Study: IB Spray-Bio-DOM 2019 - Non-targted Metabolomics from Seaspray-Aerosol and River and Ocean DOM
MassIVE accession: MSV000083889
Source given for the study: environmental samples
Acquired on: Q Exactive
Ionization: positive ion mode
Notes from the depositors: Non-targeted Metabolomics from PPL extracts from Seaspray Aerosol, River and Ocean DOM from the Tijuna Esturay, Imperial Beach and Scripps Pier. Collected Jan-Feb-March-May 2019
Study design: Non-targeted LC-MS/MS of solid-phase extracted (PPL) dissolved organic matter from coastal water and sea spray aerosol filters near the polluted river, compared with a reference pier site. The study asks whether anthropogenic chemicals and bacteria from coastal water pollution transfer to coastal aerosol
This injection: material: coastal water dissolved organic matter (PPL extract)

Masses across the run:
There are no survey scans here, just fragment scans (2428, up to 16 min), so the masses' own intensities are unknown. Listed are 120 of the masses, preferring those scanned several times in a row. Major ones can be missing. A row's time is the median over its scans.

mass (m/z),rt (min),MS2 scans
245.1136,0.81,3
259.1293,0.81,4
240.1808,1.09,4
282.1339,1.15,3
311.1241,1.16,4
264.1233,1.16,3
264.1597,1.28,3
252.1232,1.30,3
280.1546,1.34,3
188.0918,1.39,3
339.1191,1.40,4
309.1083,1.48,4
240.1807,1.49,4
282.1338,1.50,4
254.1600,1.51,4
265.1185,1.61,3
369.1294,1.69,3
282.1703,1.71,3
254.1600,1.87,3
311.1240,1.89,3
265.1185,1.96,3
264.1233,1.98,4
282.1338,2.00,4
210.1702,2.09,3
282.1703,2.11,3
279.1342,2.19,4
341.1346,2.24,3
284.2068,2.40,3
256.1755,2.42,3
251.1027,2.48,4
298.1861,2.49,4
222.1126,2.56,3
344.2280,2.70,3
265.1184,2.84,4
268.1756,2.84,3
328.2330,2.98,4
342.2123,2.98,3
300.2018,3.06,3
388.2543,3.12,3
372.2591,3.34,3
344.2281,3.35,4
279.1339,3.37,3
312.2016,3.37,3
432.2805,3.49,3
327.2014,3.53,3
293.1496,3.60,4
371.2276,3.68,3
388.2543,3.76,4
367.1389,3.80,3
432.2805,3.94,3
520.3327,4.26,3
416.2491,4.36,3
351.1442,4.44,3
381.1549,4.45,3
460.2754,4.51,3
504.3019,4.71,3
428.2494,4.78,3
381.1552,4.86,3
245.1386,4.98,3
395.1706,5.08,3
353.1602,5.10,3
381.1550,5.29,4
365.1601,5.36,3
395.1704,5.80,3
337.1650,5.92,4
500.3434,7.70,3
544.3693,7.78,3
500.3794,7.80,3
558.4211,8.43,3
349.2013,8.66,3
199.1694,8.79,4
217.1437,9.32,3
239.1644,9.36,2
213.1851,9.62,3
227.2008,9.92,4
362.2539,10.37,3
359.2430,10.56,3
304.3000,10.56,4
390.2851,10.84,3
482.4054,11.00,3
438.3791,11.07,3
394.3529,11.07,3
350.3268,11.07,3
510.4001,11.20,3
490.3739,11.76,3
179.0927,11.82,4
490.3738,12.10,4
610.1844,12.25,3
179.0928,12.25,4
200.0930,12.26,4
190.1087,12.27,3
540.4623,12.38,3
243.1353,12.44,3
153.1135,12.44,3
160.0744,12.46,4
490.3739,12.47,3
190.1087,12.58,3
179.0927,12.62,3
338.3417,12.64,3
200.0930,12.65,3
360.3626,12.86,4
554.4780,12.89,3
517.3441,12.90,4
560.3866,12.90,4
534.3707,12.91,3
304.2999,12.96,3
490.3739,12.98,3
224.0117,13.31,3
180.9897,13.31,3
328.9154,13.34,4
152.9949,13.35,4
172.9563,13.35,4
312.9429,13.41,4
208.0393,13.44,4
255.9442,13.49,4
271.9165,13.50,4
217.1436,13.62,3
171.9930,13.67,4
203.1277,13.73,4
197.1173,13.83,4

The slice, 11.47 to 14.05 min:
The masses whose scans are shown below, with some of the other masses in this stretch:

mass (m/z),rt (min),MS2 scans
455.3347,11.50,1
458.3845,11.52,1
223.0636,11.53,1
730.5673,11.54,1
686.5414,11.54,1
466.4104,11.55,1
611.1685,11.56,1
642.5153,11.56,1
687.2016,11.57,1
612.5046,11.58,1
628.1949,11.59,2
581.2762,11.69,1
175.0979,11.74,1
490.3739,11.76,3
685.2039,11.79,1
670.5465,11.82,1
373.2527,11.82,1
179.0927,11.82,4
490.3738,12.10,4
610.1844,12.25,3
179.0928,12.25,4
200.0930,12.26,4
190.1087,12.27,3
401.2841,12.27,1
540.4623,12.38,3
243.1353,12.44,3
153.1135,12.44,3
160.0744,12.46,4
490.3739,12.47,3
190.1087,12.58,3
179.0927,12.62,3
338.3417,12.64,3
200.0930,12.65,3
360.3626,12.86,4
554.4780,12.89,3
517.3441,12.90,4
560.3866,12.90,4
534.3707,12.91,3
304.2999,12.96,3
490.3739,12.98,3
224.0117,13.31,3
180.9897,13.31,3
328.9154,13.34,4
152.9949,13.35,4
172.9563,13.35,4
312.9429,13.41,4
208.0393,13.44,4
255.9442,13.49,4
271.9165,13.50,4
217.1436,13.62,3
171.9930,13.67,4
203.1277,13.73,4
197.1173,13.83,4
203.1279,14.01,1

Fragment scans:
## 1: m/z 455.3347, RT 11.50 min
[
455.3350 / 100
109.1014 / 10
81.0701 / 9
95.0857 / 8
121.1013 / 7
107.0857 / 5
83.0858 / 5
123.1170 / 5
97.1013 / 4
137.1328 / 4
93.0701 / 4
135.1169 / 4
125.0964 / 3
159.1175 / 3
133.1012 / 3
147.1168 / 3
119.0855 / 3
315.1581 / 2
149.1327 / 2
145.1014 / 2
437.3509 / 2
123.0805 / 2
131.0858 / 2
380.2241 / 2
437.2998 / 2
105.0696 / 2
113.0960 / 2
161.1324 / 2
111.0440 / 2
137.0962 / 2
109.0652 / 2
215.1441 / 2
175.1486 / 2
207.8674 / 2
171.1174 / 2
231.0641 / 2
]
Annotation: Best ion formula, uncertain: C24H48NaO6+. The call may need more than this one scan. (p = 0.65).
Peaks: m/z 81.0701 C6H9+; m/z 83.0858 C6H11+; m/z 93.0701 C7H9+; m/z 95.0857 C7H11+; m/z 97.1013 C7H13+; m/z 105.0696 C8H9+; m/z 107.0857 C8H11+; m/z 109.0652 C7H9O+; m/z 109.1014 C8H13+; m/z 111.0440 C6H7O2+; m/z 113.0960 C7H13O+; m/z 119.0855 C9H11+; m/z 121.1013 C9H13+; m/z 123.0805 C8H11O+; m/z 123.1170 C9H15+; m/z 125.0964 C8H13O+; m/z 131.0858 C10H11+; m/z 135.1169 C10H15+; m/z 137.0962 C9H13O+; m/z 137.1328 C10H17+; m/z 145.1014 C11H13+; m/z 147.1168 C11H15+; m/z 149.1327 C11H17+; m/z 159.1175 C12H15+; m/z 161.1324 C12H17+; m/z 171.1174 C13H15+; m/z 175.1486 C13H19+; m/z 215.1441 C15H19O+; m/z 455.3350 C24H48NaO6+ (precursor)

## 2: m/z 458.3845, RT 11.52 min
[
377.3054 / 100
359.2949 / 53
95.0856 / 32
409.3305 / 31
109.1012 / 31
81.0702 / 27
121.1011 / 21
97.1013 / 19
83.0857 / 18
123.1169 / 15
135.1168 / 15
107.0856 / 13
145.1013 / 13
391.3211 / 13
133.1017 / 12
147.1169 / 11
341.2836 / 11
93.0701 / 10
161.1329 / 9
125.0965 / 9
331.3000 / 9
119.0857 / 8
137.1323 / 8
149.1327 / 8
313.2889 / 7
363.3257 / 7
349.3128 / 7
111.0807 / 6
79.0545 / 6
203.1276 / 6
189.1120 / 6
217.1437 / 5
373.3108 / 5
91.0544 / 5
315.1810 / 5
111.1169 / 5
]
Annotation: Composition C26H52NO5+; not identified further. (p = 1.00).
Peaks: m/z 79.0545 C6H7+; m/z 81.0702 C6H9+; m/z 83.0857 C6H11+; m/z 91.0544 C7H7+; m/z 93.0701 C7H9+; m/z 95.0856 C7H11+; m/z 97.1013 C7H13+; m/z 107.0856 C8H11+; m/z 109.1012 C8H13+; m/z 111.0807 C7H11O+; m/z 111.1169 C8H15+; m/z 119.0857 C9H11+; m/z 121.1011 C9H13+; m/z 123.1169 C9H15+; m/z 125.0965 C8H13O+; m/z 135.1168 C10H15+; m/z 137.1323 C10H17+; m/z 145.1013 C11H13+; m/z 147.1169 C11H15+; m/z 149.1327 C11H17+; m/z 161.1329 C12H17+; m/z 189.1120 C9H17O4+; m/z 203.1276 C10H19O4+; m/z 217.1437 C11H21O4+; m/z 313.2889 C23H37+; m/z 331.3000 C23H39O+; m/z 341.2836 C24H37O+; m/z 359.2949 C24H39O2+; m/z 363.3257 C24H43O2+; m/z 373.3108 C25H41O2+; m/z 377.3054 C24H41O3+; m/z 391.3211 C25H43O3+; m/z 409.3305 C25H45O4+

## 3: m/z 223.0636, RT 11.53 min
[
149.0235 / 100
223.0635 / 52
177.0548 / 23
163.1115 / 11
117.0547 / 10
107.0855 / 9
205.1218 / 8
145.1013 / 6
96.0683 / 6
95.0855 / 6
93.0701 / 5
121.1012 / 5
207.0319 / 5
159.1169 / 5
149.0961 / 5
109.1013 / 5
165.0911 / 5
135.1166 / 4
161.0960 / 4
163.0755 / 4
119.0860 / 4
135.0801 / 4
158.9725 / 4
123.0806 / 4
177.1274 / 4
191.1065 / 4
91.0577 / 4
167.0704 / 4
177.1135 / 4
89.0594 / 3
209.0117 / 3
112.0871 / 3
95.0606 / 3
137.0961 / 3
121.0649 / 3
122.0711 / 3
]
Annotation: Small ions: 117.0547 C5H9O3+, 107.0855 C8H11+, 95.0855 C7H11+, 93.0701 C7H9+.

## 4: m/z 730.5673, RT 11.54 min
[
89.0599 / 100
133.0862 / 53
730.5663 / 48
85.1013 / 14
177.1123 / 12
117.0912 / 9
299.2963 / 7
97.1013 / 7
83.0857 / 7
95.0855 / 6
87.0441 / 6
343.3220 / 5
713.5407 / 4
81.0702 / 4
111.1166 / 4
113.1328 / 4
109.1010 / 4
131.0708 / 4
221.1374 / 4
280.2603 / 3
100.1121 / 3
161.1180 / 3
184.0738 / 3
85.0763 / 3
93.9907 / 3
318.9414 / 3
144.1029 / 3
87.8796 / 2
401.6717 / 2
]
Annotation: [M+NH4]+ of C37H76O12; a weak lead is CCCCCCCCCCCCCCCOCCOCCOCCOCCOCCOCCOCCOCCOCCOCCOCCO or something close to it. (p = 0.52). Class: Organooxygen compounds.
Peaks: m/z 81.0702 C6H9+; m/z 83.0857 C6H11+; m/z 85.1013 C6H13+; m/z 87.0441 C4H7O2+; m/z 89.0599 C4H9O2+; m/z 95.0855 C7H11+; m/z 97.1013 C7H13+; m/z 117.0912 C6H13O2+; m/z 177.1123 C8H17O4+; m/z 343.3220 C21H43O3+; m/z 713.5407 C37H77O12+ (NH3 lost); m/z 730.5663 C37H80NO12+ (precursor)
Chance of each structure for C37H76O12 [M+NH4]+: 0.41 CCCCCCCCCCCCCCCOCCOCCOCCOCCOCCOCCOCCOCCOCCOCCOCCO; 0.59 not listed

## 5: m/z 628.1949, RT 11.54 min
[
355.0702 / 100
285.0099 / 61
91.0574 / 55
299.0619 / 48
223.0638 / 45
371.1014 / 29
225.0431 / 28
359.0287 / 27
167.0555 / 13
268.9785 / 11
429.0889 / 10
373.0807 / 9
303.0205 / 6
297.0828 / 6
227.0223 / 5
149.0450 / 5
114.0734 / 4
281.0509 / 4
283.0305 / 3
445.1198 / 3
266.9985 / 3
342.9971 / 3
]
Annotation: Reads as siloxane background ion. (p = 0.95)

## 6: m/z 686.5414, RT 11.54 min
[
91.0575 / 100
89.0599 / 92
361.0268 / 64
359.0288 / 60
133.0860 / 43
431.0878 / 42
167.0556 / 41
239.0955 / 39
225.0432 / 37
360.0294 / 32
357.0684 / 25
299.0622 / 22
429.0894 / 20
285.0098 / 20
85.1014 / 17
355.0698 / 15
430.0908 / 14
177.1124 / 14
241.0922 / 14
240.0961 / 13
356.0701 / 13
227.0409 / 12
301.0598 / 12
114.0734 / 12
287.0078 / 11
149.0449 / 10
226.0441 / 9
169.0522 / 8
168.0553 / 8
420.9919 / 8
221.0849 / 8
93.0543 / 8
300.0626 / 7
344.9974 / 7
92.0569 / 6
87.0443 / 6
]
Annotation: Composition C35H76NO11+; not identified further. This scan alone may not settle the call.

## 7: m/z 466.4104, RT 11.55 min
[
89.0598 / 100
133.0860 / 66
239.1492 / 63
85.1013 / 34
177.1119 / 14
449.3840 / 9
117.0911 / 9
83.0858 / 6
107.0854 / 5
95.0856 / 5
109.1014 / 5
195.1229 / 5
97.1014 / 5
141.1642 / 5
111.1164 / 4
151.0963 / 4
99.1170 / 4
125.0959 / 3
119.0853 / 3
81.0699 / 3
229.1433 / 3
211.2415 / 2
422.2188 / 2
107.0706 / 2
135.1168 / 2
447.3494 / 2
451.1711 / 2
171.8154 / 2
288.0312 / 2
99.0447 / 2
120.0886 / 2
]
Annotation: [M+NH4]+ of C25H52O6; a weak lead is CCCCCCCCCCCCCCCOCCOCCOCCOCCOCCO or something close to it. (p = 0.52). Class: Organooxygen compounds.
Peaks: m/z 83.0858 C6H11+; m/z 85.1013 C6H13+; m/z 95.0856 C7H11+; m/z 97.1014 C7H13+; m/z 107.0854 C8H11+; m/z 109.1014 C8H13+; m/z 111.1164 C8H15+; m/z 117.0911 C6H13O2+; m/z 141.1642 C10H21+; m/z 151.0963 C6H15O4+; m/z 195.1229 C8H19O5+; m/z 239.1492 C10H23O6+; m/z 449.3840 C25H53O6+ (NH3 lost)

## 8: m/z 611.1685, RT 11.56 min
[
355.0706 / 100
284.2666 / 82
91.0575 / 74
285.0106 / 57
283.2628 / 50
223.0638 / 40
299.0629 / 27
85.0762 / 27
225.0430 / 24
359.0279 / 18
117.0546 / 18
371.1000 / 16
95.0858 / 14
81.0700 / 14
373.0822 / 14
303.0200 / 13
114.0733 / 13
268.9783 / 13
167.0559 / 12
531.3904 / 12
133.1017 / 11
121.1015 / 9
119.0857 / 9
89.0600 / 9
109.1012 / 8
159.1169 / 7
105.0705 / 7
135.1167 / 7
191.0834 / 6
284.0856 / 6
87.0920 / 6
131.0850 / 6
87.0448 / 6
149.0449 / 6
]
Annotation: Reads as siloxane background ion. This scan alone may not settle the call. (p = 0.93)

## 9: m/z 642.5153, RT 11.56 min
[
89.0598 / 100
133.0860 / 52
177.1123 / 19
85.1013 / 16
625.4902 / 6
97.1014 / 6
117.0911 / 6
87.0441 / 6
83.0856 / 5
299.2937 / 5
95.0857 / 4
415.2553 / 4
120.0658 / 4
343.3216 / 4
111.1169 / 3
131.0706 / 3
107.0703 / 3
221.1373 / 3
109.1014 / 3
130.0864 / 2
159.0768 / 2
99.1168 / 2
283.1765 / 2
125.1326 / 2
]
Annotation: [M+NH4]+ of C33H68O10; a weak lead is CCCCCCCCCCCCCCCOCCOCCOCCOCCOCCOCCOCCOCCOCCO or something close to it. (p = 0.51).
Peaks: m/z 83.0856 C6H11+; m/z 85.1013 C6H13+; m/z 87.0441 C4H7O2+; m/z 89.0598 C4H9O2+; m/z 95.0857 C7H11+; m/z 97.1014 C7H13+; m/z 117.0911 C6H13O2+; m/z 177.1123 C8H17O4+; m/z 625.4902 C33H69O10+ (NH3 lost)

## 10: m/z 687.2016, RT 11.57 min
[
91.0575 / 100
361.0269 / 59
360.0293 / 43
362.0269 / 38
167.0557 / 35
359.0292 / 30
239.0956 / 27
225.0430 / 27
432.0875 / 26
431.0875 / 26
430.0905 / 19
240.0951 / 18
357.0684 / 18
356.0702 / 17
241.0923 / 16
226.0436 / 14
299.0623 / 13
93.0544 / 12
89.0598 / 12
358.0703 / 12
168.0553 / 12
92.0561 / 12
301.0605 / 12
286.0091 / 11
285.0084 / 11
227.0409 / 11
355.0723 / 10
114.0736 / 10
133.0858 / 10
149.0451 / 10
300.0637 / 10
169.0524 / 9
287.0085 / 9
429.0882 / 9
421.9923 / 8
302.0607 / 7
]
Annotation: Small ions: 168.0553 C10H6N3+, 93.0544 C3H9O3+, 89.0598 C4H9O2+.

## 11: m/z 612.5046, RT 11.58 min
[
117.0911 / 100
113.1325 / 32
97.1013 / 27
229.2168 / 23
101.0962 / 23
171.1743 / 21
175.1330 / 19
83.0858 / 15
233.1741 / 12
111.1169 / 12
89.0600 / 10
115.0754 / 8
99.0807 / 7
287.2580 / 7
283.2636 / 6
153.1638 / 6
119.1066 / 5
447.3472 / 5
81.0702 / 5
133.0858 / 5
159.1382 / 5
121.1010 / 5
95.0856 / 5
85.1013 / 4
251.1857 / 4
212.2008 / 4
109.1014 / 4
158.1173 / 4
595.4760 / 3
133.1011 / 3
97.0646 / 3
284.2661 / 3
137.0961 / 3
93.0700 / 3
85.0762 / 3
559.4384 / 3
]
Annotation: Likely formula C32H66O9 ([M+NH4]+, ion C32H70NO9+). (p = 0.93). Class: Organooxygen compounds.
Peaks: m/z 81.0702 C6H9+; m/z 83.0858 C6H11+; m/z 85.1013 C6H13+; m/z 95.0856 C7H11+; m/z 97.1013 C7H13+; m/z 99.0807 C6H11O+; m/z 101.0962 C6H13O+; m/z 111.1169 C8H15+; m/z 113.1325 C8H17+; m/z 115.0754 C6H11O2+; m/z 117.0911 C6H13O2+; m/z 119.1066 C6H15O2+; m/z 121.1010 C9H13+; m/z 153.1638 C11H21+; m/z 159.1382 C9H19O2+; m/z 171.1743 C11H23O+; m/z 175.1330 C9H19O3+; m/z 229.2168 C14H29O2+; m/z 233.1741 C12H25O4+; m/z 251.1857 C12H27O5+; m/z 283.2636 C18H35O2+; m/z 287.2580 C17H35O3+
Chance of each structure for C32H66O9 [M+NH4]+: 0.14 CCCCCCCCOCC(C)OCC(C)OCC(C)OCC(C)OCC(C)OCC(C)OCC(C)OCC(C)O (in silico); 0.86 not listed

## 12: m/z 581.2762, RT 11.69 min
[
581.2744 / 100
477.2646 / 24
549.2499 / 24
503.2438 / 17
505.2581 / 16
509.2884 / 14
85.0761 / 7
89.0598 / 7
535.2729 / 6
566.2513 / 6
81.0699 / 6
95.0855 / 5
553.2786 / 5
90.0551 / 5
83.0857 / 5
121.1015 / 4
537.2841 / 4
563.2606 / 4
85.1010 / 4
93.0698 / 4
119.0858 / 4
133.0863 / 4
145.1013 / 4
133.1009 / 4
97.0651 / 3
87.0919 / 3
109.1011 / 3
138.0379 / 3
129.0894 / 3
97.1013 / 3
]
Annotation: Composition C34H37N4O5+; not identified further. (p = 0.93).
Peaks: m/z 81.0699 C6H9+; m/z 83.0857 C6H11+; m/z 85.0761 C4H9N2+; m/z 85.1010 C6H13+; m/z 87.0919 C4H11N2+; m/z 90.0551 C3H8NO2+; m/z 93.0698 C7H9+; m/z 95.0855 C7H11+; m/z 97.0651 C6H9O+; m/z 97.1013 C7H13+; m/z 109.1011 C8H13+; m/z 119.0858 C9H11+; m/z 121.1015 C9H13+; m/z 145.1013 C11H13+; m/z 503.2438 C32H31N4O2+ (C2H6O3 lost); m/z 549.2499 C33H33N4O4+ (CH4O lost); m/z 566.2513 C33H34N4O5+•; m/z 581.2744 C34H37N4O5+ (precursor)
Chance of each structure for C34H36N4O5 [M+H]+: 0.29 C=CC1=C(C)C2=CC3=NC(C4C(=O)OC(=O)c5c4[nH]c(c5C)C=c4[nH]c(c(C)c4CC)=CC1=N2)C(CCC(=O)OC)C3C; 0.71 not listed

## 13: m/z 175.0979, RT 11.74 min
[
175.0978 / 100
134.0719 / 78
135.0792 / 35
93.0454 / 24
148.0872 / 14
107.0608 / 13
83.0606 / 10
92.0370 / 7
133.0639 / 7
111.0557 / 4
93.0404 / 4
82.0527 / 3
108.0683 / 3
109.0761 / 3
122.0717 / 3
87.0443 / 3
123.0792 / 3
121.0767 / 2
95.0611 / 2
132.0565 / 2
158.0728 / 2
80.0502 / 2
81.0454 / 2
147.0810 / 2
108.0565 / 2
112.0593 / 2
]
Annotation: Composition C9H11N4+; not identified further. (p = 0.97).
Peaks: m/z 83.0606 C4H7N2+ (C5H4N2 lost); m/z 93.0454 C5H5N2+ (C4H6N2 lost); m/z 107.0608 C6H7N2+ (C3H4N2 lost); m/z 134.0719 C7H8N3+ (C2H3N lost); m/z 135.0792 C7H9N3+•; m/z 148.0872 C8H10N3+ (HCN lost); m/z 175.0978 C9H11N4+ (precursor)

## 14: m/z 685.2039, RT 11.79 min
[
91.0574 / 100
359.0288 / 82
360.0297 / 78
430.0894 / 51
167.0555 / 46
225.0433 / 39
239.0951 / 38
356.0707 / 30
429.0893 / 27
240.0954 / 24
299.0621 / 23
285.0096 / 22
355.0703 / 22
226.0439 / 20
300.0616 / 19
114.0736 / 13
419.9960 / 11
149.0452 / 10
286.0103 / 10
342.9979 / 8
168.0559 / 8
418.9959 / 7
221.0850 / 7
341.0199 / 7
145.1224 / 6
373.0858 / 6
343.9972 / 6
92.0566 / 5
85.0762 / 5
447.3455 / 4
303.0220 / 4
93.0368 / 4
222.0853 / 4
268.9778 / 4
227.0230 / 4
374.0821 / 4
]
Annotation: Small ions: 145.1224 C8H17O2+, 85.0762 C4H9N2+.

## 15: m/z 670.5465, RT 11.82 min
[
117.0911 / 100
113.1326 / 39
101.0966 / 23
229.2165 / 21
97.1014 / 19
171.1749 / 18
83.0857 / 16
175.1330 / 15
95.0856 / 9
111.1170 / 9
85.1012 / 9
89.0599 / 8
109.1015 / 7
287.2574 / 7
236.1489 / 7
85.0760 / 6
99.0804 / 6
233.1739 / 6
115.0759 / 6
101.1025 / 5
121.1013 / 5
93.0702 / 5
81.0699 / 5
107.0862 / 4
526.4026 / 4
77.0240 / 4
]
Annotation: Likely formula C35H72O10 ([M+NH4]+, ion C35H76NO10+). (p = 0.92).
Peaks: m/z 81.0699 C6H9+; m/z 83.0857 C6H11+; m/z 85.1012 C6H13+; m/z 93.0702 C7H9+; m/z 95.0856 C7H11+; m/z 97.1014 C7H13+; m/z 99.0804 C6H11O+; m/z 101.0966 C6H13O+; m/z 107.0862 C8H11+; m/z 109.1015 C8H13+; m/z 111.1170 C8H15+; m/z 113.1326 C8H17+; m/z 115.0759 C6H11O2+; m/z 117.0911 C6H13O2+; m/z 121.1013 C9H13+; m/z 171.1749 C11H23O+; m/z 175.1330 C9H19O3+; m/z 229.2165 C14H29O2+; m/z 236.1489 C10H22NO5+; m/z 287.2574 C17H35O3+
Chance of each structure for C35H72O10 [M+NH4]+: 0.14 CCCCCCCCOCC(C)OCC(C)OCC(C)OCC(C)OCC(C)OCC(C)OCC(C)OCC(C)OCC(C)O (in silico); 0.86 not listed

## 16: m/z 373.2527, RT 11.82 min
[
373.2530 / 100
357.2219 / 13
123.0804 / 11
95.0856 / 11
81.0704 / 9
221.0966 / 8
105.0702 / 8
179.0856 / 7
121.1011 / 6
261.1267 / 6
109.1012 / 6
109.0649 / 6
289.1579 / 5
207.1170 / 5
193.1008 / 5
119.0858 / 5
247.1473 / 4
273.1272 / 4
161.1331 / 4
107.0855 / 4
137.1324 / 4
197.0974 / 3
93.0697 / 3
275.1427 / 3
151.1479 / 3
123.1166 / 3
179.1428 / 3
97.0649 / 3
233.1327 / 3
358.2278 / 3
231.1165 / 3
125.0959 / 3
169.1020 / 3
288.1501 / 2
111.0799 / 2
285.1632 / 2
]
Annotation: Candidate ion formulas, none certain: C27H33O+, score 0.85. If C27H33O+: fragment formulas: 357.2219 C26H29O+, 285.1632 C22H21+, 275.1427 C20H19O+, 273.1272 C20H17O+, 261.1267 C19H17O+, 247.1473 C19H19+, 233.1327 C18H17+, 231.1165 C18H15+, 221.0966 C16H13O+, 207.1170 C16H15+, 193.1008 C15H13+, 179.1428 C12H19O+, 179.0856 C14H11+, 169.1020 C13H13+, 161.1331 C12H17+, 151.1479 C11H19+, 137.1324 C10H17+, 125.0959 C8H13O+, 123.1166 C9H15+, 123.0804 C8H11O+, 121.1011 C9H13+, 119.0858 C9H11+, 111.0799 C7H11O+, 109.1012 C8H13+, 109.0649 C7H9O+, 107.0855 C8H11+, 105.0702 C8H9+, 97.0649 C6H9O+, 95.0856 C7H11+, 93.0697 C7H9+, 81.0704 C6H9+.

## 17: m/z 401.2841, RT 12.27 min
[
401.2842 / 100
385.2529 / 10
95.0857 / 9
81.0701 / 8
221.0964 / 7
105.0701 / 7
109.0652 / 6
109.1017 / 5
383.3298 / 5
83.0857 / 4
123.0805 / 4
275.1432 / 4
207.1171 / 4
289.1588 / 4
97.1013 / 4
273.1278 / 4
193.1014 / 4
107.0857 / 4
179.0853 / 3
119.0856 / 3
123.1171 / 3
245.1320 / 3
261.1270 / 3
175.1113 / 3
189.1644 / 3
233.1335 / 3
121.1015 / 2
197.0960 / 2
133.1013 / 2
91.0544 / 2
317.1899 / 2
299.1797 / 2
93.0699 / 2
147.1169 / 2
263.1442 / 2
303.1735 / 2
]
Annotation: Candidate ion formulas, none certain: C29H37O+, score 0.87. If C29H37O+: fragment formulas: 385.2529 C28H33O+, 317.1899 C23H25O+, 299.1797 C23H23+, 289.1588 C21H21O+, 275.1432 C20H19O+, 273.1278 C20H17O+, 263.1442 C19H19O+, 261.1270 C19H17O+, 245.1320 C19H17+, 233.1335 C18H17+, 221.0964 C16H13O+, 207.1171 C16H15+, 197.0960 C14H13O+, 193.1014 C15H13+, 189.1644 C14H21+, 179.0853 C14H11+, 175.1113 C12H15O+, 147.1169 C11H15+, 123.1171 C9H15+, 123.0805 C8H11O+, 121.1015 C9H13+, 119.0856 C9H11+, 109.1017 C8H13+, 109.0652 C7H9O+, 107.0857 C8H11+, 105.0701 C8H9+, 97.1013 C7H13+, 95.0857 C7H11+, 93.0699 C7H9+, 91.0544 C7H7+, 83.0857 C6H11+, 81.0701 C6H9+.

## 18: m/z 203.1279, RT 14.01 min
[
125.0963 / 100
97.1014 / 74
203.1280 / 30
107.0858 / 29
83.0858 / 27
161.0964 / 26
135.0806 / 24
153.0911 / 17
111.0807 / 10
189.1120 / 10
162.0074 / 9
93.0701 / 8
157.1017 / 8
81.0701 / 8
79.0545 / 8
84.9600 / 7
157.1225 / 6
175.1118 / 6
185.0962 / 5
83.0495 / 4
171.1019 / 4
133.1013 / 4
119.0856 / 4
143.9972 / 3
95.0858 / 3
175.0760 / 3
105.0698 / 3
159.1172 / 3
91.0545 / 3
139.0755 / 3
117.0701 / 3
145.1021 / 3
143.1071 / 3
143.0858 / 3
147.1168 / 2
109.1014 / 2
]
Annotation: [M+H]+ of C10H18O4; a weak lead is COC(=O)CCCCCCCC(=O)O or something close to it. (p = 0.51).
Peaks: m/z 79.0545 C6H7+; m/z 81.0701 C6H9+; m/z 83.0495 C5H7O+; m/z 83.0858 C6H11+; m/z 93.0701 C7H9+; m/z 97.1014 C7H13+; m/z 107.0858 C8H11+; m/z 111.0807 C7H11O+ (C3H8O3 lost); m/z 119.0856 C9H11+; m/z 125.0963 C8H13O+ (C2H6O3 lost); m/z 135.0806 C9H11O+; m/z 153.0911 C9H13O2+; m/z 157.1225 C9H17O2+ (CH2O2 lost); m/z 171.1019 C9H15O3+ (CH4O lost); m/z 189.1120 C9H17O4+ (CH2 lost); m/z 203.1280 C10H19O4+ (precursor)
Chance of each structure for C10H18O4 [M+H]+: 0.37 COC(=O)CCCCCCCC(=O)O; 0.09 Sebacic acid, O=C(O)CCCCCCCCC(=O)O; 0.54 not listed

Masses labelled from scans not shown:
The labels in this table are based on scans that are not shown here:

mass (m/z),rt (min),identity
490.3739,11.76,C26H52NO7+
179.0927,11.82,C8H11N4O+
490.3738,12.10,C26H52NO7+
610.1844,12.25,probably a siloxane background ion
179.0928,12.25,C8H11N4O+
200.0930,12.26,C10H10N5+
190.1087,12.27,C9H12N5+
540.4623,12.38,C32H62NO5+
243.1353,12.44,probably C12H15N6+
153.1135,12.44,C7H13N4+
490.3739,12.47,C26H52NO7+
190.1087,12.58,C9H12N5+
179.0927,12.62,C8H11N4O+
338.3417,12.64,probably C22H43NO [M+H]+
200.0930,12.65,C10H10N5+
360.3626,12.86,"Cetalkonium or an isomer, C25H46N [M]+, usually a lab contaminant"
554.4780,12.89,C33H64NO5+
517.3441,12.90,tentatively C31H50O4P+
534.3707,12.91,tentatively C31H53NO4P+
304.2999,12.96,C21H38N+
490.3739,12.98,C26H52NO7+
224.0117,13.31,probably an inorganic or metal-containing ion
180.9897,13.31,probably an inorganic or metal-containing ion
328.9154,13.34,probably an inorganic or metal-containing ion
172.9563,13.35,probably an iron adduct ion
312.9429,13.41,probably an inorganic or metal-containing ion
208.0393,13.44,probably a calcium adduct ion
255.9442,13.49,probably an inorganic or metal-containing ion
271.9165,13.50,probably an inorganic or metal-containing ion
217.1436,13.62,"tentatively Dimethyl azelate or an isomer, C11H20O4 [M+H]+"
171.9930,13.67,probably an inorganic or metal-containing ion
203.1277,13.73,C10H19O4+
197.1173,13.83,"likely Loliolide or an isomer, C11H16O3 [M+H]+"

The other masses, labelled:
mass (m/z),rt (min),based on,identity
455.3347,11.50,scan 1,tentatively C24H48NaO6+
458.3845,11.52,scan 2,C26H52NO5+
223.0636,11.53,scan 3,unknown
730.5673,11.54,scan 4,"tentatively CCCCCCCCCCCCCCCOCCOCCOCCOCCOCCOCCOCCOCCOCCOCCOCCO or an isomer, C37H76O12 [M+NH4]+, usually a lab contaminant"
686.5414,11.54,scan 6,"probably C35H76NO11+, in a PEG-type series, so probably a contaminant"
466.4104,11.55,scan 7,"tentatively CCCCCCCCCCCCCCCOCCOCCOCCOCCOCCO or an isomer, C25H52O6 [M+NH4]+, usually a lab contaminant"
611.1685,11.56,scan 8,probably a siloxane background ion
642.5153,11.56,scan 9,"tentatively CCCCCCCCCCCCCCCOCCOCCOCCOCCOCCOCCOCCOCCOCCO or an isomer, C33H68O10 [M+NH4]+, usually a lab contaminant"
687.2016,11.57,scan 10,unknown
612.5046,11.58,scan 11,"probably C32H66O9 [M+NH4]+, in a PEG-type series, so probably a contaminant"
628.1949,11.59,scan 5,probably a siloxane background ion
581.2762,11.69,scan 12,C34H37N4O5+
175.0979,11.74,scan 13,C9H11N4+
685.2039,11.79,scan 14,unknown
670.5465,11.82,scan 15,probably C35H72O10 [M+NH4]+
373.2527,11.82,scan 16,unknown
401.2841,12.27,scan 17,unknown
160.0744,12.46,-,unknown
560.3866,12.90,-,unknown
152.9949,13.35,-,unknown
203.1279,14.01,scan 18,"tentatively COC(=O)CCCCCCCC(=O)O or an isomer, C10H18O4 [M+H]+"